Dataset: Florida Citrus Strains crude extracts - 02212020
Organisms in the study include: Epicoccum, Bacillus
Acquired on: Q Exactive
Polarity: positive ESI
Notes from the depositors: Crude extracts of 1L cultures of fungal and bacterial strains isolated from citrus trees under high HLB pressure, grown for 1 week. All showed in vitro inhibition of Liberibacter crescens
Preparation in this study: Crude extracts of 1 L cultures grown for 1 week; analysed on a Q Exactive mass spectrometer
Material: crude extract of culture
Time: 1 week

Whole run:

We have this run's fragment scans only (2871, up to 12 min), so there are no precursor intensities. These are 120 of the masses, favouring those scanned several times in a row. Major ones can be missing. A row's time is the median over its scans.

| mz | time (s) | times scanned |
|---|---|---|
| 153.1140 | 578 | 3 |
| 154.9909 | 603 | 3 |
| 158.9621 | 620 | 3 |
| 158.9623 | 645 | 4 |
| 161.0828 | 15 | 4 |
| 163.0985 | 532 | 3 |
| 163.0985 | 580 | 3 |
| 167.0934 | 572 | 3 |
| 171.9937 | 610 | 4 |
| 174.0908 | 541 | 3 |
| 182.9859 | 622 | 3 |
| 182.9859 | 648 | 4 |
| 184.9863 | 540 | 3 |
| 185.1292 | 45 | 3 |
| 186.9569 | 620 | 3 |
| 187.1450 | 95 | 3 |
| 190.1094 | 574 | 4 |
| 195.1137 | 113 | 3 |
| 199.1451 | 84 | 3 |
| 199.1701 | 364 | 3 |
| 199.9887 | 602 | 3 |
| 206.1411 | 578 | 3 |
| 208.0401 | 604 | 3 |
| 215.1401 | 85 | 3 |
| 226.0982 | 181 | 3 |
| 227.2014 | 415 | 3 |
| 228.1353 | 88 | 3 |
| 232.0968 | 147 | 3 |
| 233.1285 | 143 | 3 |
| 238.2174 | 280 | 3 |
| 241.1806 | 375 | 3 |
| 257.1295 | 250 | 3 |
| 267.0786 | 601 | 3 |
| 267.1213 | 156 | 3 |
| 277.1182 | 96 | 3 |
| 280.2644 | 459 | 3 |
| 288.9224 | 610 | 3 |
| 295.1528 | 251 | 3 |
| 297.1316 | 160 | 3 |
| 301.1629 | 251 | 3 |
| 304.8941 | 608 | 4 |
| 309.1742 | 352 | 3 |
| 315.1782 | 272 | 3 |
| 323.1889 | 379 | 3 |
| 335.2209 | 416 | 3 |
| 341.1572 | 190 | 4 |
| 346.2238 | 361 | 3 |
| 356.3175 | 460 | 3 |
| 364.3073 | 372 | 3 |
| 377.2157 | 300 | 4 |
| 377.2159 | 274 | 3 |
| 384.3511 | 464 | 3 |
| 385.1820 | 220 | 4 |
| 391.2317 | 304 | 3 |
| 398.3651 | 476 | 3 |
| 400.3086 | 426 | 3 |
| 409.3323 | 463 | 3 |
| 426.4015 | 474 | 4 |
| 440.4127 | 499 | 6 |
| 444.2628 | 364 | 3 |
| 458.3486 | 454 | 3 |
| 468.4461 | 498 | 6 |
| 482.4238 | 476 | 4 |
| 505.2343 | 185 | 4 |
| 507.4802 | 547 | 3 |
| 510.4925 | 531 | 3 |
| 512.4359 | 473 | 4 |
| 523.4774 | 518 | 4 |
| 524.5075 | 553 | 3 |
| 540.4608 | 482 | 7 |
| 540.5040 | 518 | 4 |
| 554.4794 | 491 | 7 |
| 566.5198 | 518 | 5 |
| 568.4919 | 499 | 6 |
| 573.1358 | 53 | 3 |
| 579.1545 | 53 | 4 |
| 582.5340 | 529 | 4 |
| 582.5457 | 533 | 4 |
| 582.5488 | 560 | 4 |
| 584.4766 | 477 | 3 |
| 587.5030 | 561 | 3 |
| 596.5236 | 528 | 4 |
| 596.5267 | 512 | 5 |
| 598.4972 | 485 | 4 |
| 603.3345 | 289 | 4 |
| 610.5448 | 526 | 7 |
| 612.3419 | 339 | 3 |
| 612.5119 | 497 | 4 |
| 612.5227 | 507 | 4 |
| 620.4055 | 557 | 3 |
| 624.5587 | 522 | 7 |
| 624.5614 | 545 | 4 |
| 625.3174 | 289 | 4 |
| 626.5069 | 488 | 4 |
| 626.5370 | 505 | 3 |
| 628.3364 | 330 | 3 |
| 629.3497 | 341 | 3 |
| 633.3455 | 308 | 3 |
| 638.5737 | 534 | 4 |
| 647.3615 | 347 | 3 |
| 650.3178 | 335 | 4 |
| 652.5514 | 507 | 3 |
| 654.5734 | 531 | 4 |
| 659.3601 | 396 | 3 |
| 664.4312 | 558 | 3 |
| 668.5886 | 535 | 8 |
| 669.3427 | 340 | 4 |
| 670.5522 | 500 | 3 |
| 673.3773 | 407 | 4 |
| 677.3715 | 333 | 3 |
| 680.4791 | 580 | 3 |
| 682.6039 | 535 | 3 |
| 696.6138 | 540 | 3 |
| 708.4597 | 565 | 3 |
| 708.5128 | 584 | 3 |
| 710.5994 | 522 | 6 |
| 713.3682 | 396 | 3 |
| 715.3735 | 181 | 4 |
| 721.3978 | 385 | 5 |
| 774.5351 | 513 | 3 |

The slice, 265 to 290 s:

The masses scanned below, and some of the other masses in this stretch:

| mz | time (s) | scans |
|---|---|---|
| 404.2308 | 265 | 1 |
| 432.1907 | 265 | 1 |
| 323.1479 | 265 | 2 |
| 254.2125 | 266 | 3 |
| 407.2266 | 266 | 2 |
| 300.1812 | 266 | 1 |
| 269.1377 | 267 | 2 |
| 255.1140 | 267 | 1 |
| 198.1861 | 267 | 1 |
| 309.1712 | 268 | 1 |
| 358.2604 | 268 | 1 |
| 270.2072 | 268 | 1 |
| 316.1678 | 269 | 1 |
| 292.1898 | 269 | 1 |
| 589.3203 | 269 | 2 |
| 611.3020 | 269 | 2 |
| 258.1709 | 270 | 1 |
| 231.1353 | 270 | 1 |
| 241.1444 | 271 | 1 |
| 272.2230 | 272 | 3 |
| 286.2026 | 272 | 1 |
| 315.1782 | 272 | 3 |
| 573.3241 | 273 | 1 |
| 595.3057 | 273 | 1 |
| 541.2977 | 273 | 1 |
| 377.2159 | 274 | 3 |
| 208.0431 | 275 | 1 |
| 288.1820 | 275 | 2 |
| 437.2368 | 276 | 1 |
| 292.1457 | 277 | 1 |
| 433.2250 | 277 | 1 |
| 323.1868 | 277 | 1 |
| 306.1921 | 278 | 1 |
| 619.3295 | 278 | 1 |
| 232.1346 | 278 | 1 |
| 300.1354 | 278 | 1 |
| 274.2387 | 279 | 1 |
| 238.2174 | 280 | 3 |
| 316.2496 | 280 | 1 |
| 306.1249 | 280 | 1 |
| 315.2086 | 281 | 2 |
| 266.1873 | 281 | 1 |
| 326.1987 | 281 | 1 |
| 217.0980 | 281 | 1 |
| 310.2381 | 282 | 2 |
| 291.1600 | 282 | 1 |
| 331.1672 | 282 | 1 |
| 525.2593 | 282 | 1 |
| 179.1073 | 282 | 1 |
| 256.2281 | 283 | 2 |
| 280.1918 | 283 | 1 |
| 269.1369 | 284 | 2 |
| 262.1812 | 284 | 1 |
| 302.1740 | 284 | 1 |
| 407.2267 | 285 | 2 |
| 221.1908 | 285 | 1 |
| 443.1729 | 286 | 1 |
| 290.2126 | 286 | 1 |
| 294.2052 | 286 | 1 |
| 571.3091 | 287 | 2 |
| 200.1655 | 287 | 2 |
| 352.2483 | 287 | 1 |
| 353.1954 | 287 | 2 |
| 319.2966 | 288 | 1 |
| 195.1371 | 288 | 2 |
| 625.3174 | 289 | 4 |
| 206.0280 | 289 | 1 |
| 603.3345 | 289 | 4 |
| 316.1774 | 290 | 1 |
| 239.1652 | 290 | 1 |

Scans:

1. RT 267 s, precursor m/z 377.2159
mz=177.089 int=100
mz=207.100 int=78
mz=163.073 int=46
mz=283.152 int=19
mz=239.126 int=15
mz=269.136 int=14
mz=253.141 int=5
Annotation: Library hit: COCN(CO)c1nc(N(COC)COC)nc(N(COC)COC)n1; C14H28N6O6; [M+H]+.
Peak formulas, by exact mass:
163.073 C6H7N6+
177.089 C7H9N6+
239.126 C8H19N2O6+
253.141 C9H21N2O6+
283.152 C11H19N6O3+

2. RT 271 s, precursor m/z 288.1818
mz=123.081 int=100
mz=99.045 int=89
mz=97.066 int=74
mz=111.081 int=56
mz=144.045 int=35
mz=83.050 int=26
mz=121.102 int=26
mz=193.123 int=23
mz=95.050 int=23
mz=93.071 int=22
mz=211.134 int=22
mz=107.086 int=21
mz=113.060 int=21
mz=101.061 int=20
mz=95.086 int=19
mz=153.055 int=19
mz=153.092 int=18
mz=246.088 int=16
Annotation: The ion is C14H26NO5+.
Peak formulas, by exact mass:
83.050 C5H7O+
93.071 C7H9+
95.050 C6H7O+
95.086 C7H11+
97.066 C6H9O+
99.045 C5H7O2+
101.061 C5H9O2+
107.086 C8H11+
111.081 C7H11O+
113.060 C6H9O2+
121.102 C9H13+
123.081 C8H11O+
153.055 C8H9O3+
153.092 C9H13O2+
193.123 C12H17O2+
211.134 C12H19O3+ loss of C2H7NO2

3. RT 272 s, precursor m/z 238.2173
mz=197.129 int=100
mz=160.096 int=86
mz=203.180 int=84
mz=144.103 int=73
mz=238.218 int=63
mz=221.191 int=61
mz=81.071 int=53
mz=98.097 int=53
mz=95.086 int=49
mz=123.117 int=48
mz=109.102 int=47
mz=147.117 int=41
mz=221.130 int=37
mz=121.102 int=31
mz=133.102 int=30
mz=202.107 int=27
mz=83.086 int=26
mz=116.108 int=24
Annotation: The ion is C15H28NO+.
Peak formulas, by exact mass:
81.071 C6H9+
83.086 C6H11+
95.086 C7H11+
98.097 C6H12N+
109.102 C8H13+
116.108 C6H14NO+
121.102 C9H13+
123.117 C9H15+
203.180 C15H23+ loss of H2O + NH3
221.191 C15H25O+ loss of NH3
238.218 C15H28NO+ (precursor)

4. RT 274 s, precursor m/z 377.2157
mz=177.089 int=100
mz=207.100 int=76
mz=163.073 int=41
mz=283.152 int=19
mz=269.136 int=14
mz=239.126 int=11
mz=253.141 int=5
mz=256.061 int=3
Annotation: Level 2: C14H28N6O6 | [M+H]+ | COCN(CO)c1nc(N(COC)COC)nc(N(COC)COC)n1.
Peak formulas, by exact mass:
163.073 C6H7N6+
177.089 C7H9N6+
239.126 C8H19N2O6+
253.141 C9H21N2O6+
283.152 C11H19N6O3+

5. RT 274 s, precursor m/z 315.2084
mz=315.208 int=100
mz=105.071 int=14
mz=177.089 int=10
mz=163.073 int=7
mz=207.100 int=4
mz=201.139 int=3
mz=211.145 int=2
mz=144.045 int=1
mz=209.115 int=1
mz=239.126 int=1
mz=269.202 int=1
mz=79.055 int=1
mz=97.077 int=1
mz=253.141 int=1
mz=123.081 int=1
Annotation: Best ion formula, uncertain: C19H27N2O2+.

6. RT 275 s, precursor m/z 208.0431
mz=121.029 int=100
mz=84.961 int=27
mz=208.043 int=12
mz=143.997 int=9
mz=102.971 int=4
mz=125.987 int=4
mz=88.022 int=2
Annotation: Best ion formula, uncertain: C10H10NO2S+.
Peak formulas, by exact mass:
121.029 C7H5O2+ loss of C3H5NS
208.043 C10H10NO2S+ (precursor)

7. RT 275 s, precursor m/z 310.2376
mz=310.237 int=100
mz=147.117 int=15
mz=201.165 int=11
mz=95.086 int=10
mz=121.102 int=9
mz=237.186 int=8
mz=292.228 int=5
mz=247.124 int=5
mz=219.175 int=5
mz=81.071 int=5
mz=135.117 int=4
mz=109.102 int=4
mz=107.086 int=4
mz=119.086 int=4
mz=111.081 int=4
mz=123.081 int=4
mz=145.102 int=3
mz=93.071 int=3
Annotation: Tentative formulas, best first: C18H32NO3+ 0.85. The first would be C18H31NO3 as [M+H]+. Under C18H32NO3+: fragment formulas: 292.228 C18H30NO2+, 237.186 C15H25O2+, 219.175 C15H23O+, 201.165 C15H21+, 147.117 C11H15+, 145.102 C11H13+, 135.117 C10H15+, 123.081 C8H11O+, 121.102 C9H13+, 119.086 C9H11+, 111.081 C7H11O+, 109.102 C8H13+, 107.086 C8H11+, 95.086 C7H11+, 93.071 C7H9+, 81.071 C6H9+. Mass differences fit H2O to 292.228, C3H9NO2 to 219.175.

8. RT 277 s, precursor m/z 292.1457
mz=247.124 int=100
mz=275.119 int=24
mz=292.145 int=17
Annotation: Best ion formula, uncertain: C18H18N3O+. This ion alone may not settle the call.
Peak formulas, by exact mass:
247.124 C17H15N2+ loss of CH3NO
275.119 C18H15N2O+ loss of NH3
292.145 C18H18N3O+ (precursor)

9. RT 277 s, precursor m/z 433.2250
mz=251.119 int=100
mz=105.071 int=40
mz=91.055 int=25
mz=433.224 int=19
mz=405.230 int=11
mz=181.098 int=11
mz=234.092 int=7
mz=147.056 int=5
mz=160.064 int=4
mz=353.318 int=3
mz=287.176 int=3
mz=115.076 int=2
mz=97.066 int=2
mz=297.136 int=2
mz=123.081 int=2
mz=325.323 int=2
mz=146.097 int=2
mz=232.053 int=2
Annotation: Best ion formula, uncertain: C25H29N4O3+.
Peak formulas, by exact mass:
91.055 C7H7+
105.071 C8H9+
147.056 C8H7N2O+
181.098 C9H13N2O2+
234.092 C16H12NO+
251.119 C16H15N2O+
405.230 C24H29N4O2+ loss of CO
433.224 C25H29N4O3+ (precursor)

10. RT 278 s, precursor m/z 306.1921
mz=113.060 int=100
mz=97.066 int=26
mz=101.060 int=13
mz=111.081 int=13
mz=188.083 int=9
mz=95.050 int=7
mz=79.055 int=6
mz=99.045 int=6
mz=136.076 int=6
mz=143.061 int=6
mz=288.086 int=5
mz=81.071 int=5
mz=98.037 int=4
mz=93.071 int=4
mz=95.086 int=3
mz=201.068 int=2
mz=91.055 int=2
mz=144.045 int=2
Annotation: Likely formula C14H24O6 ([M+NH4]+, ion C14H28NO6+).
Peak formulas, by exact mass:
79.055 C6H7+
81.071 C6H9+
95.050 C6H7O+
97.066 C6H9O+
99.045 C5H7O2+
101.060 C5H9O2+
111.081 C7H11O+
113.060 C6H9O2+

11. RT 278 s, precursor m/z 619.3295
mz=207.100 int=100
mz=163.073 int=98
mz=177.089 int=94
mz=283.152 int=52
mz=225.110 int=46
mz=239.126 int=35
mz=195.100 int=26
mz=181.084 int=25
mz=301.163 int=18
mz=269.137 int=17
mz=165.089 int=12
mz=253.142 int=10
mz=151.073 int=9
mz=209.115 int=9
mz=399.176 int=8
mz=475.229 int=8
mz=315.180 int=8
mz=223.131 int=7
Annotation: Unknown.

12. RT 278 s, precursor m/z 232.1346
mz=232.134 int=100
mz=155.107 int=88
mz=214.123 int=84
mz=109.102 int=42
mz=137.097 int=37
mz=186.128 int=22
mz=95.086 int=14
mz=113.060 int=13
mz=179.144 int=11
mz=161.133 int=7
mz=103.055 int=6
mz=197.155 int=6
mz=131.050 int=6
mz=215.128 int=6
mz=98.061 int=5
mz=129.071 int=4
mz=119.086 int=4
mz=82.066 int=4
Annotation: The ion is C14H18NO2+.
Peak formulas, by exact mass:
82.066 C5H8N+
95.086 C7H11+
98.061 C5H8NO+
103.055 C8H7+
109.102 C8H13+
113.060 C6H9O2+
119.086 C9H11+
129.071 C10H9+
131.050 C9H7O+
137.097 C9H13O+ loss of C5H5NO
155.107 C9H15O2+ loss of C5H3N
161.133 C12H17+ loss of C2HNO2
186.128 C13H16N+ loss of CH2O2
214.123 C14H16NO+ loss of H2O
232.134 C14H18NO2+ (precursor)

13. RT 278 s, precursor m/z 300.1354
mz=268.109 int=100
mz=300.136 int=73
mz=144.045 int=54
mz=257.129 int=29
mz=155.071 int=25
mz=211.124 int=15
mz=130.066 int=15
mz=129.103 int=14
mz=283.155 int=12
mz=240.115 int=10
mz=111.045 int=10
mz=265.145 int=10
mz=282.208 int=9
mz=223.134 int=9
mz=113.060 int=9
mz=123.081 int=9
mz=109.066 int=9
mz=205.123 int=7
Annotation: Likely formula C16H17N3O3 ([M+H]+, ion C16H18N3O3+).
Peak formulas, by exact mass:
109.066 C7H9O+
111.045 C6H7O2+
113.060 C6H9O2+
123.081 C8H11O+
129.103 C6H13N2O+
130.066 C9H8N+
144.045 C9H6NO+
155.071 C8H11O3+
205.123 C13H17O2+ loss of C3HN3O
211.124 C14H15N2+ loss of C2H3NO3
240.115 C14H14N3O+ loss of C2H4O2
257.129 C15H17N2O2+ loss of HNCO
268.109 C15H14N3O2+ loss of CH4O
300.136 C16H18N3O3+ (precursor)

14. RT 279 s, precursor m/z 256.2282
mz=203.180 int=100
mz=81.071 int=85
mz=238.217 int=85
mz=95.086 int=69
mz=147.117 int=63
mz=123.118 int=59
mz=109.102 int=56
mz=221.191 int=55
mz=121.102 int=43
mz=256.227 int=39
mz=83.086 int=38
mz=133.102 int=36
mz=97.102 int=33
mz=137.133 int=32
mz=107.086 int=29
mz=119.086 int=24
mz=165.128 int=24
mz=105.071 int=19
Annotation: The ion is C15H30NO2+.
Peak formulas, by exact mass:
81.071 C6H9+
83.086 C6H11+
95.086 C7H11+
97.102 C7H13+
105.071 C8H9+
107.086 C8H11+
109.102 C8H13+
119.086 C9H11+
121.102 C9H13+
123.118 C9H15+
133.102 C10H13+
137.133 C10H17+
203.180 C15H23+ loss of 2 H2O + NH3
221.191 C15H25O+ loss of H2O + NH3
238.217 C15H28NO+ loss of H2O
256.227 C15H30NO2+ (precursor)

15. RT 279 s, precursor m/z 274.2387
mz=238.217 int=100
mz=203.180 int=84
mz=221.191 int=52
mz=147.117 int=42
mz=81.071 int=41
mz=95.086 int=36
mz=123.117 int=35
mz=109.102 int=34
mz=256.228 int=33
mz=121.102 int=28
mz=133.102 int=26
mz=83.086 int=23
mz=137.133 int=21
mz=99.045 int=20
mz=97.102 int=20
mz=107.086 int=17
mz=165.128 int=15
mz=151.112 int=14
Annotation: The ion is C15H32NO3+.
Peak formulas, by exact mass:
81.071 C6H9+
83.086 C6H11+
95.086 C7H11+
97.102 C7H13+
99.045 C5H7O2+
107.086 C8H11+
109.102 C8H13+
121.102 C9H13+
123.117 C9H15+
133.102 C10H13+
137.133 C10H17+
147.117 C11H15+
203.180 C15H23+
221.191 C15H25O+ loss of 2 H2O + NH3
238.217 C15H28NO+ loss of 2 H2O
256.228 C15H30NO2+ loss of H2O

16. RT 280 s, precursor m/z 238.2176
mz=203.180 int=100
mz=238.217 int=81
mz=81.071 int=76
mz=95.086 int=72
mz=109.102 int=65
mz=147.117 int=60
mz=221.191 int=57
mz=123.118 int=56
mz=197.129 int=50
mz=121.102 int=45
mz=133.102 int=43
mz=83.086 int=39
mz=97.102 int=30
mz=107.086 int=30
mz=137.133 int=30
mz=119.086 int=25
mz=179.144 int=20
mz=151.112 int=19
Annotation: The ion is C15H28NO+.
Peak formulas, by exact mass:
81.071 C6H9+
83.086 C6H11+
95.086 C7H11+
97.102 C7H13+
107.086 C8H11+
109.102 C8H13+
119.086 C9H11+
121.102 C9H13+
123.118 C9H15+
137.133 C10H17+
151.112 C10H15O+ loss of C5H13N
179.144 C12H19O+ loss of C3H9N
203.180 C15H23+ loss of H2O + NH3
221.191 C15H25O+ loss of NH3
238.217 C15H28NO+ (precursor)

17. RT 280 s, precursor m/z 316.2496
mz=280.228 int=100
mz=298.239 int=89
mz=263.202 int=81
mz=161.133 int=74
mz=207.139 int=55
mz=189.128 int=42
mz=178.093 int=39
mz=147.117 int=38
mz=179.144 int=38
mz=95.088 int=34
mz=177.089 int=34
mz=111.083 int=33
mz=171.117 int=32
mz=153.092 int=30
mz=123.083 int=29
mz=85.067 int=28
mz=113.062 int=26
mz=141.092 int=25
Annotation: The ion is C17H34NO4+. Much of the strong signal is not assigned to this ion.

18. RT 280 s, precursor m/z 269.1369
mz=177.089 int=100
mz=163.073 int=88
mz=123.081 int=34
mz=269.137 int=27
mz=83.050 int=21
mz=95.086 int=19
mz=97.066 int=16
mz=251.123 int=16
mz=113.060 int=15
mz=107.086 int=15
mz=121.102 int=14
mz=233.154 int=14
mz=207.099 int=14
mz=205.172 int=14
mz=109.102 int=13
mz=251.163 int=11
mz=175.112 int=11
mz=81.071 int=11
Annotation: Best ion formula, uncertain: C12H22NaO5+. The call may need more than this one scan.
Peak formulas, by exact mass:
81.071 C6H9+
83.050 C5H7O+
95.086 C7H11+
97.066 C6H9O+
107.086 C8H11+
109.102 C8H13+
113.060 C6H9O2+
121.102 C9H13+
123.081 C8H11O+
163.073 C8H12NaO2+
175.112 C12H15O+
177.089 C9H14NaO2+ loss of C3H8O3
207.099 C10H16NaO3+ loss of C2H6O2
269.137 C12H22NaO5+ (precursor)

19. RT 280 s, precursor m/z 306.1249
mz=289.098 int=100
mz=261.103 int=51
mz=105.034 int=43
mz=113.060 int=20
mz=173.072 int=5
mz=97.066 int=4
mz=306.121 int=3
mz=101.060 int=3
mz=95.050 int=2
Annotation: Likely formula C18H15N3O2 ([M+H]+, ion C18H16N3O2+).
Peak formulas, by exact mass:
105.034 C7H5O+
113.060 C6H9O2+
173.072 C10H9N2O+
261.103 C17H13N2O+ loss of CH3NO
289.098 C18H13N2O2+ loss of NH3

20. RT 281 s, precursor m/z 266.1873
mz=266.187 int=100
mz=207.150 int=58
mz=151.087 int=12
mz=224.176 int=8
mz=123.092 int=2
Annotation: Best ion formula, uncertain: C14H24N3O2+. Class: Diazines.
Ranked candidates for C14H23N3O2 [M+H]+:
Streptopyrazinone C, CCC(C)c1ncc(CCCCNC(C)=O)[nH]c1=O (17%)
Streptopyrazinone B, CC(=O)NCCCCc1cnc(CC(C)C)c(=O)[nH]1 (16%)
something else (67%)
Peak formulas, by exact mass:
151.087 C8H11N2O+
207.150 C12H19N2O+ loss of C2H5NO
224.176 C12H22N3O+ loss of C2H2O
266.187 C14H24N3O2+ (precursor)

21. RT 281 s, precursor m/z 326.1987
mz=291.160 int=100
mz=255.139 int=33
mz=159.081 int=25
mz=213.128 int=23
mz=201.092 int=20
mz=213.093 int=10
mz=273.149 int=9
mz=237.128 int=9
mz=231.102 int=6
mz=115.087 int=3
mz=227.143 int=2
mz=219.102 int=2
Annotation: Tentative formulas, best first: C17H28NO5+ 0.36.

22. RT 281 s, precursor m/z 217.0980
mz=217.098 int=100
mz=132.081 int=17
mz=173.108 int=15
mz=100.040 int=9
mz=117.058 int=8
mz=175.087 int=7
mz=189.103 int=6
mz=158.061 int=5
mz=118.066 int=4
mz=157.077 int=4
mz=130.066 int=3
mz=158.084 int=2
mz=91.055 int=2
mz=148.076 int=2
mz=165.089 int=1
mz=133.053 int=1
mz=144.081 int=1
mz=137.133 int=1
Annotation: The ion is C12H13N2O2+.
Peak formulas, by exact mass:
91.055 C7H7+
100.040 C4H6NO2+
117.058 C8H7N+•
118.066 C8H8N+ loss of C4H5NO2
130.066 C9H8N+ loss of C3H5NO2
132.081 C9H10N+ loss of C3H3NO2
144.081 C10H10N+ loss of C2H3NO2
148.076 C9H10NO+ loss of C3H3NO
157.077 C10H9N2+ loss of C2H4O2
158.061 C10H8NO+ loss of C2H5NO
158.084 C10H10N2+•
173.108 C11H13N2+ loss of CO2
175.087 C10H11N2O+ loss of C2H2O
189.103 C11H13N2O+ loss of CO
217.098 C12H13N2O2+ (precursor)

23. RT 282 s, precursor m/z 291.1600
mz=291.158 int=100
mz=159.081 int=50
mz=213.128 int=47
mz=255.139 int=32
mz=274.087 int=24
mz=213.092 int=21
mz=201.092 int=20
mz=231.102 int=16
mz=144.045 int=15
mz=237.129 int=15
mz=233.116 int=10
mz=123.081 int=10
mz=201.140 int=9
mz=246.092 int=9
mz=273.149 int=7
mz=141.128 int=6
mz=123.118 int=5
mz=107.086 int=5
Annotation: Tentative formulas, best first: C17H23O4+ 0.83. The first would be C17H22O4 as [M+H]+. Under C17H23O4+: fragments: 273.149 C17H21O3+, 255.139 C17H19O2+, 237.129 C17H17O+, 231.102 C14H15O3+, 213.128 C15H17O+, 213.092 C14H13O2+, 201.092 C13H13O2+, 159.081 C11H11O+, 141.128 C9H17O+, 123.118 C9H15+, 123.081 C8H11O+, 107.086 C8H11+. Mass differences fit H2O to 273.149, 2 H2O to 255.139, 3 H2O to 237.129.

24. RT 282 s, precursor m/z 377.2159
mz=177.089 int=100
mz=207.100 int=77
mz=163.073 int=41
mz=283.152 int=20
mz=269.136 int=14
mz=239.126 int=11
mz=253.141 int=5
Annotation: [M+H]+ of C14H28N6O6; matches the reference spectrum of COCN(CO)c1nc(N(COC)COC)nc(N(COC)COC)n1. Regioisomers cannot be ruled out by MS2.
Peak formulas, by exact mass:
163.073 C6H7N6+
177.089 C7H9N6+
207.100 C8H11N6O+
239.126 C8H19N2O6+
253.141 C9H21N2O6+
283.152 C11H19N6O3+

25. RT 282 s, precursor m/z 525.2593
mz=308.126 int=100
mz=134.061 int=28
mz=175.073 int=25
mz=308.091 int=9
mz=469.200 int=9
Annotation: Best ion formula, uncertain: C25H33N8O5+.
Ranked candidates:
COC(=O)C(CCC(=O)OC(C)(C)C)NC(=O)c1ccc(N(C)Cc2cnc3nc(N)nc(N)c3n2)cc1 as [M+H]+ (10%)
COC(=O)CCC(NC(=O)c1ccc(N(C)Cc2cnc3nc(N)nc(N)c3n2)cc1)C(=O)OC(C)(C)C as [M+H]+ (10%)
CN(Cc1cnc2nc(N)nc(N)c2n1)c1ccc(C(=O)NC(CCCCCCCC(=O)O)C(=O)O)cc1 as [M+H]+ (8%)
CCOC(=O)CCCC(NC(=O)c1ccc(N(C)Cc2cnc3nc(N)nc(N)c3n2)cc1)C(=O)OCC as [M+H]+ (in silico) (8%)
CN(Cc1cnc2nc(N)nc(N)c2n1)c1ccc(C(=O)C=C(CCC(=O)O)C(=O)OC(C)(C)C)cc1 as [M+NH4]+ (5%)
something else (59%)
Peak formulas, by exact mass:
134.061 C8H8NO+
175.073 C7H7N6+
308.091 C14H10N7O2+

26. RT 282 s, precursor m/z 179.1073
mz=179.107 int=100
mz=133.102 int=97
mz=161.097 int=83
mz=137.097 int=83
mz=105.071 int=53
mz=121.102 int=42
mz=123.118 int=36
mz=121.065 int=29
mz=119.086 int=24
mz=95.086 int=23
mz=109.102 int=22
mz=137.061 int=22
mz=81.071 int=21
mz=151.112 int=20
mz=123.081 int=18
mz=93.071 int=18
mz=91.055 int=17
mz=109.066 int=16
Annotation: The ion is C11H15O2+.
Peak formulas, by exact mass:
81.071 C6H9+ loss of C5H6O2
91.055 C7H7+ loss of C4H8O2
93.071 C7H9+ loss of C4H6O2
95.086 C7H11+ loss of C4H4O2
105.071 C8H9+ loss of C3H6O2
109.066 C7H9O+ loss of C4H6O
109.102 C8H13+ loss of C3H2O2
119.086 C9H11+ loss of C2H4O2
121.065 C8H9O+ loss of C3H6O
121.102 C9H13+ loss of C2H2O2
123.081 C8H11O+ loss of C3H4O
123.118 C9H15+ loss of C2O2
133.102 C10H13+ loss of CH2O2
137.061 C8H9O2+ loss of C3H6
137.097 C9H13O+ loss of C2H2O
151.112 C10H15O+ loss of CO
161.097 C11H13O+ loss of H2O
179.107 C11H15O2+ (precursor)

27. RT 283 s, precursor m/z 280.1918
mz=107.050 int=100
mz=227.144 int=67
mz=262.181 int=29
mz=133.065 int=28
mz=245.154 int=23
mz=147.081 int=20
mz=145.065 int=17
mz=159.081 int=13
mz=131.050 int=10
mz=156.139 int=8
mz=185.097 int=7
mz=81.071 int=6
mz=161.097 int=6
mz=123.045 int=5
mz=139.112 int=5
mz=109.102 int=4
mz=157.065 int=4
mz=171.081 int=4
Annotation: Likely formula C16H25NO3 ([M+H]+, ion C16H26NO3+).
Peak formulas, by exact mass:
81.071 C6H9+
107.050 C7H7O+
109.102 C8H13+
123.045 C7H7O2+
131.050 C9H7O+
133.065 C9H9O+
139.112 C9H15O+
145.065 C10H9O+
147.081 C10H11O+
156.139 C9H18NO+
161.097 C11H13O+
185.097 C13H13O+
227.144 C16H19O+ loss of 2 H2O + NH3
245.154 C16H21O2+ loss of H2O + NH3
262.181 C16H24NO2+ loss of H2O

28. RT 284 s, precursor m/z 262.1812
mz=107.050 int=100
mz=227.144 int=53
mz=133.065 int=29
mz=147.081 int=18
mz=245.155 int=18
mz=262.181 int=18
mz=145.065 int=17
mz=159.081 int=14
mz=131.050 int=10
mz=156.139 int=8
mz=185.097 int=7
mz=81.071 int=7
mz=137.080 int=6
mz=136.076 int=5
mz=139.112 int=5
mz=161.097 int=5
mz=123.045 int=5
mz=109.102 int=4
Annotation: Elutes with scan 27, and the two masses fit one molecule, C16H25NO3, as [M+H]+ there and [M+H-H2O]+ here. So this ion is probably C16H24NO2+.
Peak formulas, by exact mass:
81.071 C6H9+
107.050 C7H7O+
109.102 C8H13+
123.045 C7H7O2+
131.050 C9H7O+
133.065 C9H9O+
136.076 C8H10NO+
139.112 C9H15O+
145.065 C10H9O+
147.081 C10H11O+
156.139 C9H18NO+
159.081 C11H11O+
161.097 C11H13O+
185.097 C13H13O+
227.144 C16H19O+ loss of H2O + NH3
245.155 C16H21O2+ loss of NH3
262.181 C16H24NO2+ (precursor)

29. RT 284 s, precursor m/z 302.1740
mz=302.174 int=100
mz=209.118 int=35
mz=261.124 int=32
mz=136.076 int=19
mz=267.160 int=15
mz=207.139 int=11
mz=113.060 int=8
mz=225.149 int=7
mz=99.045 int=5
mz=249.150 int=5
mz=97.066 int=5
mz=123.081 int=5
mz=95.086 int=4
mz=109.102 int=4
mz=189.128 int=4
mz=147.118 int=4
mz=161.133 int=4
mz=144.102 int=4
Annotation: Appears at about the same time as scan 27, and together they fit one molecule, C16H25NO3, as [M+H]+ there and [M+Na]+ here. So this ion is probably C16H25NNaO3+.
Peak formulas, by exact mass:
95.086 C7H11+
97.066 C6H9O+
99.045 C5H7O2+
109.102 C8H13+
113.060 C6H9O2+
123.081 C8H11O+
136.076 C8H10NO+
144.102 C7H14NO2+
147.118 C11H15+
161.133 C12H17+
189.128 C13H17O+
207.139 C13H19O2+ loss of C3H6NNaO
209.118 C12H17O3+ loss of C4H8NNa
225.149 C13H21O3+ loss of C3H4NNa
249.150 C15H21O3+ loss of CH4NNa
302.174 C16H25NNaO3+ (precursor)

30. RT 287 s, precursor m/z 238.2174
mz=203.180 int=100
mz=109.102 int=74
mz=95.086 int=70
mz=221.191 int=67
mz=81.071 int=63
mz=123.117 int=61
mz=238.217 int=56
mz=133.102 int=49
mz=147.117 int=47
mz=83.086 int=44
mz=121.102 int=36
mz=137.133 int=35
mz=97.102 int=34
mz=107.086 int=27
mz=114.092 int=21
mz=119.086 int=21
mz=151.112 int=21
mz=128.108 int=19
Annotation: The ion is C15H28NO+.
Peak formulas, by exact mass:
81.071 C6H9+
83.086 C6H11+
95.086 C7H11+
97.102 C7H13+
107.086 C8H11+
109.102 C8H13+
114.092 C6H12NO+
119.086 C9H11+
121.102 C9H13+
123.117 C9H15+
128.108 C7H14NO+
137.133 C10H17+
151.112 C10H15O+ loss of C5H13N
203.180 C15H23+ loss of H2O + NH3
221.191 C15H25O+ loss of NH3
238.217 C15H28NO+ (precursor)

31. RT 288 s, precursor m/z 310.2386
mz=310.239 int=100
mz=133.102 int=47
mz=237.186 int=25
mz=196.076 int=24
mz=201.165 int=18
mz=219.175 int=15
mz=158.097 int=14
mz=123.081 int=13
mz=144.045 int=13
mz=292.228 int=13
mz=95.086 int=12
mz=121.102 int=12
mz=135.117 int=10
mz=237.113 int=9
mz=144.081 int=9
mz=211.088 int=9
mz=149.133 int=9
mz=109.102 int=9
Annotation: The ion is C18H32NO3+.
Peak formulas, by exact mass:
95.086 C7H11+
109.102 C8H13+
121.102 C9H13+
123.081 C8H11O+
133.102 C10H13+
135.117 C10H15+
144.081 C10H10N+
149.133 C11H17+
158.097 C11H12N+
201.165 C15H21+
219.175 C15H23O+ loss of C3H9NO2
237.186 C15H25O2+ loss of C3H7NO
292.228 C18H30NO2+ loss of H2O
310.239 C18H32NO3+ (precursor)

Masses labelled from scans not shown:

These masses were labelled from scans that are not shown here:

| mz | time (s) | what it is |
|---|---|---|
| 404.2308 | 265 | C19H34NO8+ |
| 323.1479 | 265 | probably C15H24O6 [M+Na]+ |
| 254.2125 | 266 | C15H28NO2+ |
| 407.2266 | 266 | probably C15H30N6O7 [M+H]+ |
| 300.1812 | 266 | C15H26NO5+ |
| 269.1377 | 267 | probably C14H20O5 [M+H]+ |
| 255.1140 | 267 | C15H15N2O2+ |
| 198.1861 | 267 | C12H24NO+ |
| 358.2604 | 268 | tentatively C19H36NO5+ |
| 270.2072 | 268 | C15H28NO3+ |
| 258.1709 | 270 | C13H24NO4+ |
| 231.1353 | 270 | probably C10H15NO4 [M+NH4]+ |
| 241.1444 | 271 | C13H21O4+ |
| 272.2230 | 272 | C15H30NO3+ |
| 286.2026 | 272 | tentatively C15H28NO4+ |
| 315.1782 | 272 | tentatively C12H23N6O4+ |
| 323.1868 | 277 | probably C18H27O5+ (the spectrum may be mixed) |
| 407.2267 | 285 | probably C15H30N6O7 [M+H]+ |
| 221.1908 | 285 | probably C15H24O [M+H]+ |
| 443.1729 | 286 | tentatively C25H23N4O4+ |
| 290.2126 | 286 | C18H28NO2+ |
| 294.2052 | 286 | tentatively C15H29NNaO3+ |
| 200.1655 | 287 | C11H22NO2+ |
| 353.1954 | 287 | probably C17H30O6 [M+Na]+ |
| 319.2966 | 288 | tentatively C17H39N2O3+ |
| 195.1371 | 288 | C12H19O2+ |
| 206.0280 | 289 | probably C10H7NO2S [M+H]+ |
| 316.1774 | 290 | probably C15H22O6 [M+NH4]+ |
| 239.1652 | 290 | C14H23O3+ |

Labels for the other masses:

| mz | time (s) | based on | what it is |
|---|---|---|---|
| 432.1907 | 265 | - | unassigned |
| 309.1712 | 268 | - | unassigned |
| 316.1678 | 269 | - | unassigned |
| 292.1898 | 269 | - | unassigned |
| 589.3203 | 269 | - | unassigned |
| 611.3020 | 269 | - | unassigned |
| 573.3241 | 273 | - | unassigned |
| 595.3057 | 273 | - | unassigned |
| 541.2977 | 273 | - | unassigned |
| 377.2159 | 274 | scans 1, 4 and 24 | putatively COCN(CO)c1nc(N(COC)COC)nc(N(COC)COC)n1, C14H28N6O6 [M+H]+, usually a lab contaminant |
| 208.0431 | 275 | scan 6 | tentatively C10H10NO2S+ |
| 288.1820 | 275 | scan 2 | C14H26NO5+ |
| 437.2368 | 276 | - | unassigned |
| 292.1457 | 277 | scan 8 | tentatively C18H18N3O+ |
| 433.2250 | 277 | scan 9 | tentatively C25H29N4O3+ |
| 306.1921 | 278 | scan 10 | probably C14H24O6 [M+NH4]+ |
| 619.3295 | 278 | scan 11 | unassigned |
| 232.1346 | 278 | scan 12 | C14H18NO2+ |
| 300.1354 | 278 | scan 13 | probably C16H17N3O3 [M+H]+ |
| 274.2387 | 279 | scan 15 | C15H32NO3+ |
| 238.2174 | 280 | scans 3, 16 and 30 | C15H28NO+ |
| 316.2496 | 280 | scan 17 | probably C17H34NO4+ (the spectrum may be mixed) |
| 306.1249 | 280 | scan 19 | probably C18H15N3O2 [M+H]+ |
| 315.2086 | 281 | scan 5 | tentatively C19H27N2O2+ |
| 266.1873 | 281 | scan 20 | tentatively C14H24N3O2+ |
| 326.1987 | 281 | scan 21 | unassigned |
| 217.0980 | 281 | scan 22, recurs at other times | C12H13N2O2+ (perhaps background, or a peak's tail) |
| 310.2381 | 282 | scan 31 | C18H32NO3+ |
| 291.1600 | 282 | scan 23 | unassigned |
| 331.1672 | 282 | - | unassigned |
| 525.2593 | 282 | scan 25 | tentatively C25H33N8O5+ |
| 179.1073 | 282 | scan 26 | C11H15O2+ |
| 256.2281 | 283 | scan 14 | C15H30NO2+ |
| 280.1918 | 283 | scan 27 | probably C16H25NO3 [M+H]+ |
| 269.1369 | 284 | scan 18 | tentatively C12H22NaO5+ |
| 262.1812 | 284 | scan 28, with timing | probably [M+H-H2O]+ of the molecule that gives 280.1918 (C16H25NO3) |
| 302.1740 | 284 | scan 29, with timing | probably [M+Na]+ of the molecule that gives 280.1918 (C16H25NO3) |
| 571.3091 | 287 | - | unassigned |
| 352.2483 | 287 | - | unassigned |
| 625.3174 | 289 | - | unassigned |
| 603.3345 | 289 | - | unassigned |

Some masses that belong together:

- At 283 s, 3 masses probably come from one molecule, C16H25NO3: 280.1918 [M+H]+, 302.1740 [M+Na]+ and 262.1812 [M+H-H2O]+.